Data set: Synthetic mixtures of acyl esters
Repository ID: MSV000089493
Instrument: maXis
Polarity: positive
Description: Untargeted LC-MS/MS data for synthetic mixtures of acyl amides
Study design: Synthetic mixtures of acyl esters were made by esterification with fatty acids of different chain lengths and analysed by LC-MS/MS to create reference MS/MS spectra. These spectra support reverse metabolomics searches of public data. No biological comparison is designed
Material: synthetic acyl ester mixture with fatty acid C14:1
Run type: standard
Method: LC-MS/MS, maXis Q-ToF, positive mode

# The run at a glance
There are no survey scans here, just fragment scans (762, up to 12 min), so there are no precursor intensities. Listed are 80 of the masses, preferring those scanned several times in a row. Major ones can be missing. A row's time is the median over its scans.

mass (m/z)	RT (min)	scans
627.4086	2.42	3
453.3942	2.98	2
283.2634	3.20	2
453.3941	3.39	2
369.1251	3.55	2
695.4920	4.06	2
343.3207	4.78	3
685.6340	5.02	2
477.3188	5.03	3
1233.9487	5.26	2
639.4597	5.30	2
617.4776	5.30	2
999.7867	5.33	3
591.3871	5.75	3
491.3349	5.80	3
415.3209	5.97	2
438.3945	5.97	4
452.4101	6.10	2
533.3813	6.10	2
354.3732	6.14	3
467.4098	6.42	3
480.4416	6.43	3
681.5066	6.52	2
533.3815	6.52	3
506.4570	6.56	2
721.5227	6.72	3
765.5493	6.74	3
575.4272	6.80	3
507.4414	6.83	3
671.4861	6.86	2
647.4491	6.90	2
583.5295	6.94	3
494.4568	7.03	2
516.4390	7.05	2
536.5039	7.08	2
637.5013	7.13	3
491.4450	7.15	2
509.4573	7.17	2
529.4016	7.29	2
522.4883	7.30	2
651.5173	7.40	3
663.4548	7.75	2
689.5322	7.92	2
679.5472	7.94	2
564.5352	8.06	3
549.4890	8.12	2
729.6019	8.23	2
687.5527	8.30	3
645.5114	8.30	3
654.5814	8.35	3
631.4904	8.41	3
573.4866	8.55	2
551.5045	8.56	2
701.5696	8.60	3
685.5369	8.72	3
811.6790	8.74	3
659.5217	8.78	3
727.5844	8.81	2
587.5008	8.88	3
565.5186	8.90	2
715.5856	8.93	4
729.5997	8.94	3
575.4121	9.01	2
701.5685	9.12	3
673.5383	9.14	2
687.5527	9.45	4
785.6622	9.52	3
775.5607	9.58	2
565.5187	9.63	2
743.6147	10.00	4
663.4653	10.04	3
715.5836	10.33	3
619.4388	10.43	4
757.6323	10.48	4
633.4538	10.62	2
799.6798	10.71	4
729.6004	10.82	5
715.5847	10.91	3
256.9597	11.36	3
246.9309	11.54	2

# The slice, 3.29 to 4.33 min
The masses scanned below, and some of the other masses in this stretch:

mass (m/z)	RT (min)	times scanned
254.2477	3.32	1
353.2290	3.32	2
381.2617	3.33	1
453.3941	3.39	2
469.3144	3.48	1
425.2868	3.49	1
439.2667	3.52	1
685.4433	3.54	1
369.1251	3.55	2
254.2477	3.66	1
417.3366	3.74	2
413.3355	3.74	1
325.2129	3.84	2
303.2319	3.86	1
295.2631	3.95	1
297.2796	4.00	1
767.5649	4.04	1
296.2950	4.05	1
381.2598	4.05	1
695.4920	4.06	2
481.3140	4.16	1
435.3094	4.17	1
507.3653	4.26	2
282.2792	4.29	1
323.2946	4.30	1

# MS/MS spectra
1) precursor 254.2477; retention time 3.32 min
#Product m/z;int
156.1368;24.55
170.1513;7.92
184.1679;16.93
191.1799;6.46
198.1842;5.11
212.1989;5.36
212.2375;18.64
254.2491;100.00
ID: Neutral losses: C2H2O to 212.2375, C4H8 to 198.1842.

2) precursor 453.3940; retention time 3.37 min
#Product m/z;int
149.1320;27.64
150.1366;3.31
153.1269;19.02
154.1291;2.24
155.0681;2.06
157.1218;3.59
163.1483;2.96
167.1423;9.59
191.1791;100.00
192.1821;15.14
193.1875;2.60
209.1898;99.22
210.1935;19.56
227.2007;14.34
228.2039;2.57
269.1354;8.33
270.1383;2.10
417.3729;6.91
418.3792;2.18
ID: Composition C28H53O4+; not identified further. (p = 0.99). Likely class: Fatty Acyls.
Assigned peaks:
m/z 417.3729 C28H49O2+ (2 H2O lost)
m/z 227.2007 C14H27O2+
m/z 209.1898 C14H25O+
m/z 191.1791 C14H23+
m/z 167.1423 C11H19O+
m/z 153.1269 C10H17O+
m/z 149.1320 C11H17+

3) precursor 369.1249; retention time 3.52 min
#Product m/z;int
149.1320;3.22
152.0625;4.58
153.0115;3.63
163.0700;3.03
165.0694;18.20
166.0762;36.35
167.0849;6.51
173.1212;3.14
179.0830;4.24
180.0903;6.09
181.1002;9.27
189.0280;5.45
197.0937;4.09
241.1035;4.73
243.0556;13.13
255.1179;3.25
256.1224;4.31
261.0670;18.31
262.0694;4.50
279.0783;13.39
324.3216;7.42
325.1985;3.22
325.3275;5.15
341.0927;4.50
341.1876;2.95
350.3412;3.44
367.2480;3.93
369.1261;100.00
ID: C21H22O4P+; most likely C21H21O4P as [M+H]+. No structure assigned. (p = 0.86).
Chance of each structure for C21H21O4P [M+H]+:
Tris(4-methylphenyl) phosphate, Cc1ccc(OP(=O)(Oc2ccc(C)cc2)Oc2ccc(C)cc2)cc1: 16%
Tri-m-Tolyl Phosphate, Cc1cccc(OP(=O)(Oc2cccc(C)c2)Oc2cccc(C)c2)c1: 11%
Tri-o-tolyl phosphate, Cc1ccccc1OP(=O)(Oc1ccccc1C)Oc1ccccc1C: 5%
something else: 68%
Assigned peaks:
m/z 369.1261 C21H22O4P+ precursor
m/z 341.0927 C19H18O4P+ (C2H4 lost)
m/z 279.0783 C14H16O4P+ (C7H6 lost)
m/z 261.0670 C14H14O3P+ (C7H8O lost)
m/z 181.1002 C14H13+ (C7H9O4P lost)
m/z 167.0849 C13H11+
m/z 165.0694 C13H9+
m/z 152.0625 C12H8+•
m/z 149.1320 C11H17+

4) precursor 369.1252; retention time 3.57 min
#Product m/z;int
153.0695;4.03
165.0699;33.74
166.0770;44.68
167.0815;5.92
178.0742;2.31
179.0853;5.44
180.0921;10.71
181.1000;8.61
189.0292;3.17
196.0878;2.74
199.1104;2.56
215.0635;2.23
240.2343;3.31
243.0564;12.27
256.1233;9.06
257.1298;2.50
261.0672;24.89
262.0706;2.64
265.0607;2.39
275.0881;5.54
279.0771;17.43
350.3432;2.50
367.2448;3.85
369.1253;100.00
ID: C21H22O4P+; most likely C21H21O4P as [M+H]+. No structure assigned. (p = 0.98). Likely class: Organic phosphoric acids and derivatives.
Chance of each structure for C21H21O4P [M+H]+:
Tri-o-tolyl phosphate, Cc1ccccc1OP(=O)(Oc1ccccc1C)Oc1ccccc1C: 21%
Tris(4-methylphenyl) phosphate, Cc1ccc(OP(=O)(Oc2ccc(C)cc2)Oc2ccc(C)cc2)cc1: 15%
Tri-m-Tolyl Phosphate, Cc1cccc(OP(=O)(Oc2cccc(C)c2)Oc2cccc(C)c2)c1: 11%
Cc1ccc(OP(=O)(Oc2cccc(C)c2)Oc2cccc(C)c2)cc1: 3%
something else: 50%
Assigned peaks:
m/z 369.1253 C21H22O4P+ precursor
m/z 279.0771 C14H16O4P+ (C7H6 lost)
m/z 261.0672 C14H14O3P+ (C7H8O lost)
m/z 256.1233 C20H16+•
m/z 199.1104 C14H15O+ (C7H7O3P lost)
m/z 181.1000 C14H13+ (C7H9O4P lost)
m/z 180.0921 C14H12+•
m/z 179.0853 C14H11+ (C7H11O4P lost)
m/z 166.0770 C13H10+•
m/z 165.0699 C13H9+
m/z 153.0695 C12H9+

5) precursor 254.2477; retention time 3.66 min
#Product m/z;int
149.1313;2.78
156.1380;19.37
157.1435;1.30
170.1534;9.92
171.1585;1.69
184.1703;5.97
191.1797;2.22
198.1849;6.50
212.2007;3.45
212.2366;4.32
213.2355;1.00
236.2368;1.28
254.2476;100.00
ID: Composition C16H32NO+; not identified further. (p = 1.00).
Assigned peaks:
m/z 254.2476 C16H32NO+ precursor
m/z 236.2368 C16H30N+ (H2O lost)
m/z 212.2366 C14H30N+ (C2H2O lost)
m/z 212.2007 C13H26NO+ (C3H6 lost)
m/z 198.1849 C12H24NO+ (C4H8 lost)
m/z 191.1797 C14H23+
m/z 170.1534 C10H20NO+ (C6H12 lost)
m/z 156.1380 C9H18NO+ (C7H14 lost)

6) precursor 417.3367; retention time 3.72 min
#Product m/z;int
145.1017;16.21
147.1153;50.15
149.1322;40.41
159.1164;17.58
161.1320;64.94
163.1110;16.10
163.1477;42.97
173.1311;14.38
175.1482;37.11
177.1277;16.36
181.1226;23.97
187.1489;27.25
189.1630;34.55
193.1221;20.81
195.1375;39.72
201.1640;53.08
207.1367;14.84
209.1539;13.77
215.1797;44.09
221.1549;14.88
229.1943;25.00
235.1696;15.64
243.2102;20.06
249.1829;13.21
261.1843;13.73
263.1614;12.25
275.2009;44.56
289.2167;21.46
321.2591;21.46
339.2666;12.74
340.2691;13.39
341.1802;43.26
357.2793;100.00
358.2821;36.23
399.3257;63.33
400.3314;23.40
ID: Composition C27H45O3+; not identified further. (p = 1.00). Likely class: Steroids and steroid derivatives.
Chance of each structure for C27H46O4 [M+H-H2O]+:
CC(C)OC(=O)CCC(C)C1CCC2C3CC(O)C4CC(O)CCC4(C)C3CCC12C (in silico): 12%
CC(C)OC(=O)CCC(C)C1CCC2C3C(O)CC4CC(O)CCC4(C)C3CCC12C: 12%
CC(C)OC1CC2CC(O)CCC2(C)C2CCC3(C)C(C(C)CCC(=O)O)CCC3C12: 6%
something else: 70%
Assigned peaks:
m/z 399.3257 C27H43O2+ (H2O lost)
m/z 339.2666 C24H35O+
m/z 275.2009 C18H27O2+ (C9H18O lost)
m/z 261.1843 C17H25O2+ (C10H20O lost)
m/z 243.2102 C18H27+ (C9H18O3 lost)
m/z 235.1696 C15H23O2+ (C12H22O lost)
m/z 229.1943 C17H25+ (C10H20O3 lost)
m/z 215.1797 C16H23+
m/z 209.1539 C13H21O2+
m/z 207.1367 C13H19O2+
m/z 201.1640 C15H21+
m/z 195.1375 C12H19O2+
m/z 193.1221 C12H17O2+
m/z 189.1630 C14H21+
m/z 181.1226 C11H17O2+
m/z 177.1277 C12H17O+
m/z 175.1482 C13H19+
m/z 173.1311 C13H17+
m/z 163.1477 C12H19+
m/z 163.1110 C11H15O+
m/z 161.1320 C12H17+
m/z 159.1164 C12H15+
m/z 149.1322 C11H17+
m/z 145.1017 C11H13+

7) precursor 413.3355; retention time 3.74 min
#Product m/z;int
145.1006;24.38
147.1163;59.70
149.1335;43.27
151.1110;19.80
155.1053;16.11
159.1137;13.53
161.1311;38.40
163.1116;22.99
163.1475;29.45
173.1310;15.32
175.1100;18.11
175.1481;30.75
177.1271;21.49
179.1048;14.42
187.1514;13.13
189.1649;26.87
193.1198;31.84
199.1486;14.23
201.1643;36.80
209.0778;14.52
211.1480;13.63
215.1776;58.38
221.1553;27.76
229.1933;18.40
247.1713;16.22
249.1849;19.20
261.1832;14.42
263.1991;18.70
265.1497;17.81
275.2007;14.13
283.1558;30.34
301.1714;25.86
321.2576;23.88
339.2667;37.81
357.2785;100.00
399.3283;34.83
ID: Low-mass fragments fit 163.1475 C12H19+, 163.1116 C11H15O+, 151.1110 C10H15O+, 147.1163 C11H15+, 145.1006 C11H13+.

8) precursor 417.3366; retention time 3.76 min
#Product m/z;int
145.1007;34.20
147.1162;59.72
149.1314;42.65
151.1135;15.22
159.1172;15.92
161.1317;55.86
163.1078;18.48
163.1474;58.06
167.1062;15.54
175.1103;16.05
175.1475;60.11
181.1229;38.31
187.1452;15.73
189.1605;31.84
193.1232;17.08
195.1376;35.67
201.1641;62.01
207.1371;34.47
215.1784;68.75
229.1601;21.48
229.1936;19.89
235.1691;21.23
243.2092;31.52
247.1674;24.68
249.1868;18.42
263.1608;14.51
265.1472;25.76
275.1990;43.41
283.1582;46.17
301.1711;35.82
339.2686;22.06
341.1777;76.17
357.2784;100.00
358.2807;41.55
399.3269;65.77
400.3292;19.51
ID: Composition C27H45O3+; not identified further. (p = 1.00). Likely class: Steroids and steroid derivatives.
Chance of each structure for C27H46O4 [M+H-H2O]+:
CC(C)OC(=O)CCC(C)C1CCC2C3CC(O)C4CC(O)CCC4(C)C3CCC12C (in silico): 12%
CC(C)OC(=O)CCC(C)C1CCC2C3C(O)CC4CC(O)CCC4(C)C3CCC12C: 12%
CC(C)OC1CC2CC(O)CCC2(C)C2CCC3(C)C(C(C)CCC(=O)O)CCC3C12: 6%
something else: 70%
Assigned peaks:
m/z 357.2784 C24H37O2+ (C3H8O lost)
m/z 339.2686 C24H35O+
m/z 275.1990 C18H27O2+ (C9H18O lost)
m/z 243.2092 C18H27+ (C9H18O3 lost)
m/z 235.1691 C15H23O2+ (C12H22O lost)
m/z 229.1936 C17H25+ (C10H20O3 lost)
m/z 215.1784 C16H23+
m/z 207.1371 C13H19O2+
m/z 201.1641 C15H21+
m/z 195.1376 C12H19O2+
m/z 181.1229 C11H17O2+
m/z 175.1475 C13H19+
m/z 167.1062 C10H15O2+
m/z 163.1474 C12H19+
m/z 161.1317 C12H17+
m/z 159.1172 C12H15+
m/z 149.1314 C11H17+
m/z 147.1162 C11H15+
m/z 145.1007 C11H13+

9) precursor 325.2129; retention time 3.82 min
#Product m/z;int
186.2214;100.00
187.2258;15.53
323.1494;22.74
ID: Composition C20H30NaO2+; not identified further. Another ion of the same compound would help confirm this. Much of the strong signal is not assigned to this ion.

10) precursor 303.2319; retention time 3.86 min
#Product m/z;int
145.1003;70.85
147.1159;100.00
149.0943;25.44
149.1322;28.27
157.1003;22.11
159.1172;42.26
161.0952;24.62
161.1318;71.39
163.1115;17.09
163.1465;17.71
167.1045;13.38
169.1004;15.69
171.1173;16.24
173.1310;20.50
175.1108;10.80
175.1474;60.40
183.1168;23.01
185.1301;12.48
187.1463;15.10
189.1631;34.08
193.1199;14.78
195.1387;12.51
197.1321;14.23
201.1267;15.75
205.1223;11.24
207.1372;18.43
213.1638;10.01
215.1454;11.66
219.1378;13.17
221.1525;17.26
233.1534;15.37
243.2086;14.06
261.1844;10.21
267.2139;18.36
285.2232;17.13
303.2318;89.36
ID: Composition C20H31O2+; not identified further. (p = 1.00).
Assigned peaks:
m/z 303.2318 C20H31O2+ precursor
m/z 261.1844 C17H25O2+ (C3H6 lost)
m/z 233.1534 C15H21O2+ (C5H10 lost)
m/z 221.1525 C14H21O2+ (C6H10 lost)
m/z 219.1378 C14H19O2+ (C6H12 lost)
m/z 213.1638 C16H21+ (C4H10O2 lost)
m/z 207.1372 C13H19O2+ (C7H12 lost)
m/z 205.1223 C13H17O2+ (C7H14 lost)
m/z 201.1267 C14H17O+ (C6H14O lost)
m/z 189.1631 C14H21+ (C6H10O2 lost)
m/z 175.1474 C13H19+ (C7H12O2 lost)
m/z 175.1108 C12H15O+ (C8H16O lost)
m/z 171.1173 C13H15+ (C7H16O2 lost)
m/z 163.1115 C11H15O+ (C9H16O lost)
m/z 161.1318 C12H17+ (C8H14O2 lost)
m/z 161.0952 C11H13O+ (C9H18O lost)
m/z 159.1172 C12H15+ (C8H16O2 lost)
m/z 157.1003 C12H13+ (C8H18O2 lost)
m/z 149.1322 C11H17+ (C9H14O2 lost)
m/z 147.1159 C11H15+ (C9H16O2 lost)
m/z 145.1003 C11H13+ (C9H18O2 lost)

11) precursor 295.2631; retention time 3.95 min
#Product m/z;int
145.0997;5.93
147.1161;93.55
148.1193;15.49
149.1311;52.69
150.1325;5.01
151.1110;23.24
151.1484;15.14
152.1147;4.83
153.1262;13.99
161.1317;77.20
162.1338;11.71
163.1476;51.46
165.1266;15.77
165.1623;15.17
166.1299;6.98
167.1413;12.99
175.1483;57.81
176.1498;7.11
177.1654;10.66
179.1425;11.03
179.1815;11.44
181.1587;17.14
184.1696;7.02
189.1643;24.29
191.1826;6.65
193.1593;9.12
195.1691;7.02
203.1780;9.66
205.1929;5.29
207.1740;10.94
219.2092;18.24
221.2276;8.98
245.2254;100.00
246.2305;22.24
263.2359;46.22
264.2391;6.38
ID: C19H35O2+; most likely C19H34O2 as [M+H]+. No structure assigned. (p = 0.93). Likely class: Fatty Acyls.
Assigned peaks:
m/z 263.2359 C18H31O+ (CH4O lost)
m/z 245.2254 C18H29+
m/z 219.2092 C16H27+ (C3H8O2 lost)
m/z 207.1740 C14H23O+ (C5H12O lost)
m/z 181.1587 C12H21O+ (C7H14O lost)
m/z 179.1425 C12H19O+ (C7H16O lost)
m/z 165.1266 C11H17O+ (C8H18O lost)
m/z 163.1476 C12H19+ (C7H16O2 lost)
m/z 161.1317 C12H17+
m/z 153.1262 C10H17O+ (C9H18O lost)
m/z 151.1484 C11H19+ (C8H16O2 lost)
m/z 151.1110 C10H15O+ (C9H20O lost)
m/z 147.1161 C11H15+

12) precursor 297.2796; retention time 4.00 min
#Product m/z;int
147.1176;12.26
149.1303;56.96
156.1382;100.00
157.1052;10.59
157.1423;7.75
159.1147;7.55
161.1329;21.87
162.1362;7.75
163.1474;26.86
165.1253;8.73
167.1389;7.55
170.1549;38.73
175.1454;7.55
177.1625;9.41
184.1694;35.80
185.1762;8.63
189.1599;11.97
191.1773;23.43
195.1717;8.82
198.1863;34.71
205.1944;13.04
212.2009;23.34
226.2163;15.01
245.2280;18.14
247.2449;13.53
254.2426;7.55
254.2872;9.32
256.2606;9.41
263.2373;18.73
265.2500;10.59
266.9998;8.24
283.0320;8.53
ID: Tentative composition C19H37O2+. A better scan would help confirm this. Much of the strong signal is not assigned to this ion.

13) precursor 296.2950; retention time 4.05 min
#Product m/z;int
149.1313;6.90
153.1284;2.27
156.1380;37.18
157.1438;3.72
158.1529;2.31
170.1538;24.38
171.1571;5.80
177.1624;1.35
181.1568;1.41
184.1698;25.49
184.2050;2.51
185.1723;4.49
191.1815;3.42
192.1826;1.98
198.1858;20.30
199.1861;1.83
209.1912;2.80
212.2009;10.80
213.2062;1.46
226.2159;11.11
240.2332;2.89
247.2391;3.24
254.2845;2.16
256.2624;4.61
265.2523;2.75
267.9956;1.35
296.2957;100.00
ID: Tentatively amylamine-C14:1, CCCCC=CCCCCCCCC(=O)NCCCCC or a related isomer (C19H37NO, [M+H]+). (p = 0.68).
Assigned peaks:
m/z 296.2957 C19H38NO+ precursor
m/z 265.2523 C18H33O+ (CH5N lost)
m/z 256.2624 C16H34NO+ (C3H4 lost)
m/z 254.2845 C17H36N+ (C2H2O lost)
m/z 226.2159 C14H28NO+ (C5H10 lost)
m/z 212.2009 C13H26NO+ (C6H12 lost)
m/z 198.1858 C12H24NO+ (C7H14 lost)
m/z 184.2050 C12H26N+ (C7H12O lost)
m/z 184.1698 C11H22NO+ (C8H16 lost)
m/z 170.1538 C10H20NO+ (C9H18 lost)
m/z 158.1529 C9H20NO+ (C10H18 lost)
m/z 156.1380 C9H18NO+ (C10H20 lost)
m/z 149.1313 C11H17+

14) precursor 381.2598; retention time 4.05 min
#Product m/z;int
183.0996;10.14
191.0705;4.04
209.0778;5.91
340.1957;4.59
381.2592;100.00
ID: Tentative composition C20H38NaO5+. A better scan would help confirm this. (p = 0.82).
Assigned peaks:
m/z 381.2592 C20H38NaO5+ precursor
m/z 209.0778 C9H14NaO4+ (C11H24O lost)
m/z 183.0996 C8H16NaO3+ (C12H22O2 lost)

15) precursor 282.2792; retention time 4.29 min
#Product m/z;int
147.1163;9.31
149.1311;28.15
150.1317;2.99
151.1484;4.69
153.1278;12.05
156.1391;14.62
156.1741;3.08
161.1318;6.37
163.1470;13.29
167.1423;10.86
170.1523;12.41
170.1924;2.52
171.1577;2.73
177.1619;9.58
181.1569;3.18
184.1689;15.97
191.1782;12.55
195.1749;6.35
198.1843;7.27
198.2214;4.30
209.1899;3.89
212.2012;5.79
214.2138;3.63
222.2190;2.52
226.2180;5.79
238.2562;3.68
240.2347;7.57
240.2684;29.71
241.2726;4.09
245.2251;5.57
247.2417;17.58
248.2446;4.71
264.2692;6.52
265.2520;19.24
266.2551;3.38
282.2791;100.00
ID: Tentative composition C18H36NO+. A better scan would help confirm this.

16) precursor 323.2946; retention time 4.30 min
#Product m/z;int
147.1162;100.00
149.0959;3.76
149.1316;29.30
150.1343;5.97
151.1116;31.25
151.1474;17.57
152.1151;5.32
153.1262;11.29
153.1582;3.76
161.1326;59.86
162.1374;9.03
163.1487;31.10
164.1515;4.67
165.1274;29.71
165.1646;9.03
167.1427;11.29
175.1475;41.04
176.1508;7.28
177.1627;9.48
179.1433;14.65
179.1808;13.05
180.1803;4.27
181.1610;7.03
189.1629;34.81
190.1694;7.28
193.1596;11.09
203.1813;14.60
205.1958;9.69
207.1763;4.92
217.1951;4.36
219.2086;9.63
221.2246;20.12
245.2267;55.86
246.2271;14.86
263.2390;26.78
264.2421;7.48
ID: A weak lead: FA 18:2 ester of isopropanol, C21H38O2, [M+H]+. (p = 0.63).
Assigned peaks:
m/z 245.2267 C18H29+
m/z 179.1433 C12H19O+ (C9H20O lost)
m/z 177.1627 C13H21+ (C8H18O2 lost)
m/z 175.1475 C13H19+
m/z 167.1427 C11H19O+ (C10H20O lost)
m/z 165.1274 C11H17O+ (C10H22O lost)
m/z 163.1487 C12H19+ (C9H20O2 lost)
m/z 161.1326 C12H17+
m/z 153.1262 C10H17O+ (C11H22O lost)
m/z 151.1474 C11H19+ (C10H20O2 lost)
m/z 151.1116 C10H15O+ (C11H24O lost)
m/z 149.1316 C11H17+ (C10H22O2 lost)
m/z 147.1162 C11H15+

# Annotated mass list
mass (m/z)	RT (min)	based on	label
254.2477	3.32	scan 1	unknown
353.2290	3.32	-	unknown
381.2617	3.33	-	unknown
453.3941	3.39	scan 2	C28H53O4+
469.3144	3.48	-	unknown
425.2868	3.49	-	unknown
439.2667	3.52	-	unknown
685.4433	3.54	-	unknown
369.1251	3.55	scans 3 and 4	probably C21H21O4P [M+H]+
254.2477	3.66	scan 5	C16H32NO+
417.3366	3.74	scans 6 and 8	C27H45O3+
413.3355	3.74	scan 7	unknown
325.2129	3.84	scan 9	probably C20H30NaO2+ (the spectrum may be mixed)
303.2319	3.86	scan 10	C20H31O2+
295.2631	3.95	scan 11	probably C19H34O2 [M+H]+
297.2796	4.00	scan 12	tentatively C19H37O2+ (the spectrum may be mixed)
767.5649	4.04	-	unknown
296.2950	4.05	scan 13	tentatively amylamine-C14:1 or an isomer, C19H37NO [M+H]+
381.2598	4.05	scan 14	tentatively C20H38NaO5+
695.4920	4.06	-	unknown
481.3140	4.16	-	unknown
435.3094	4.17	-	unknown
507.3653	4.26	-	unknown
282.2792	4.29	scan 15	tentatively C18H36NO+
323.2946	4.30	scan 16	tentatively FA 18:2 ester of isopropanol, C21H38O2 [M+H]+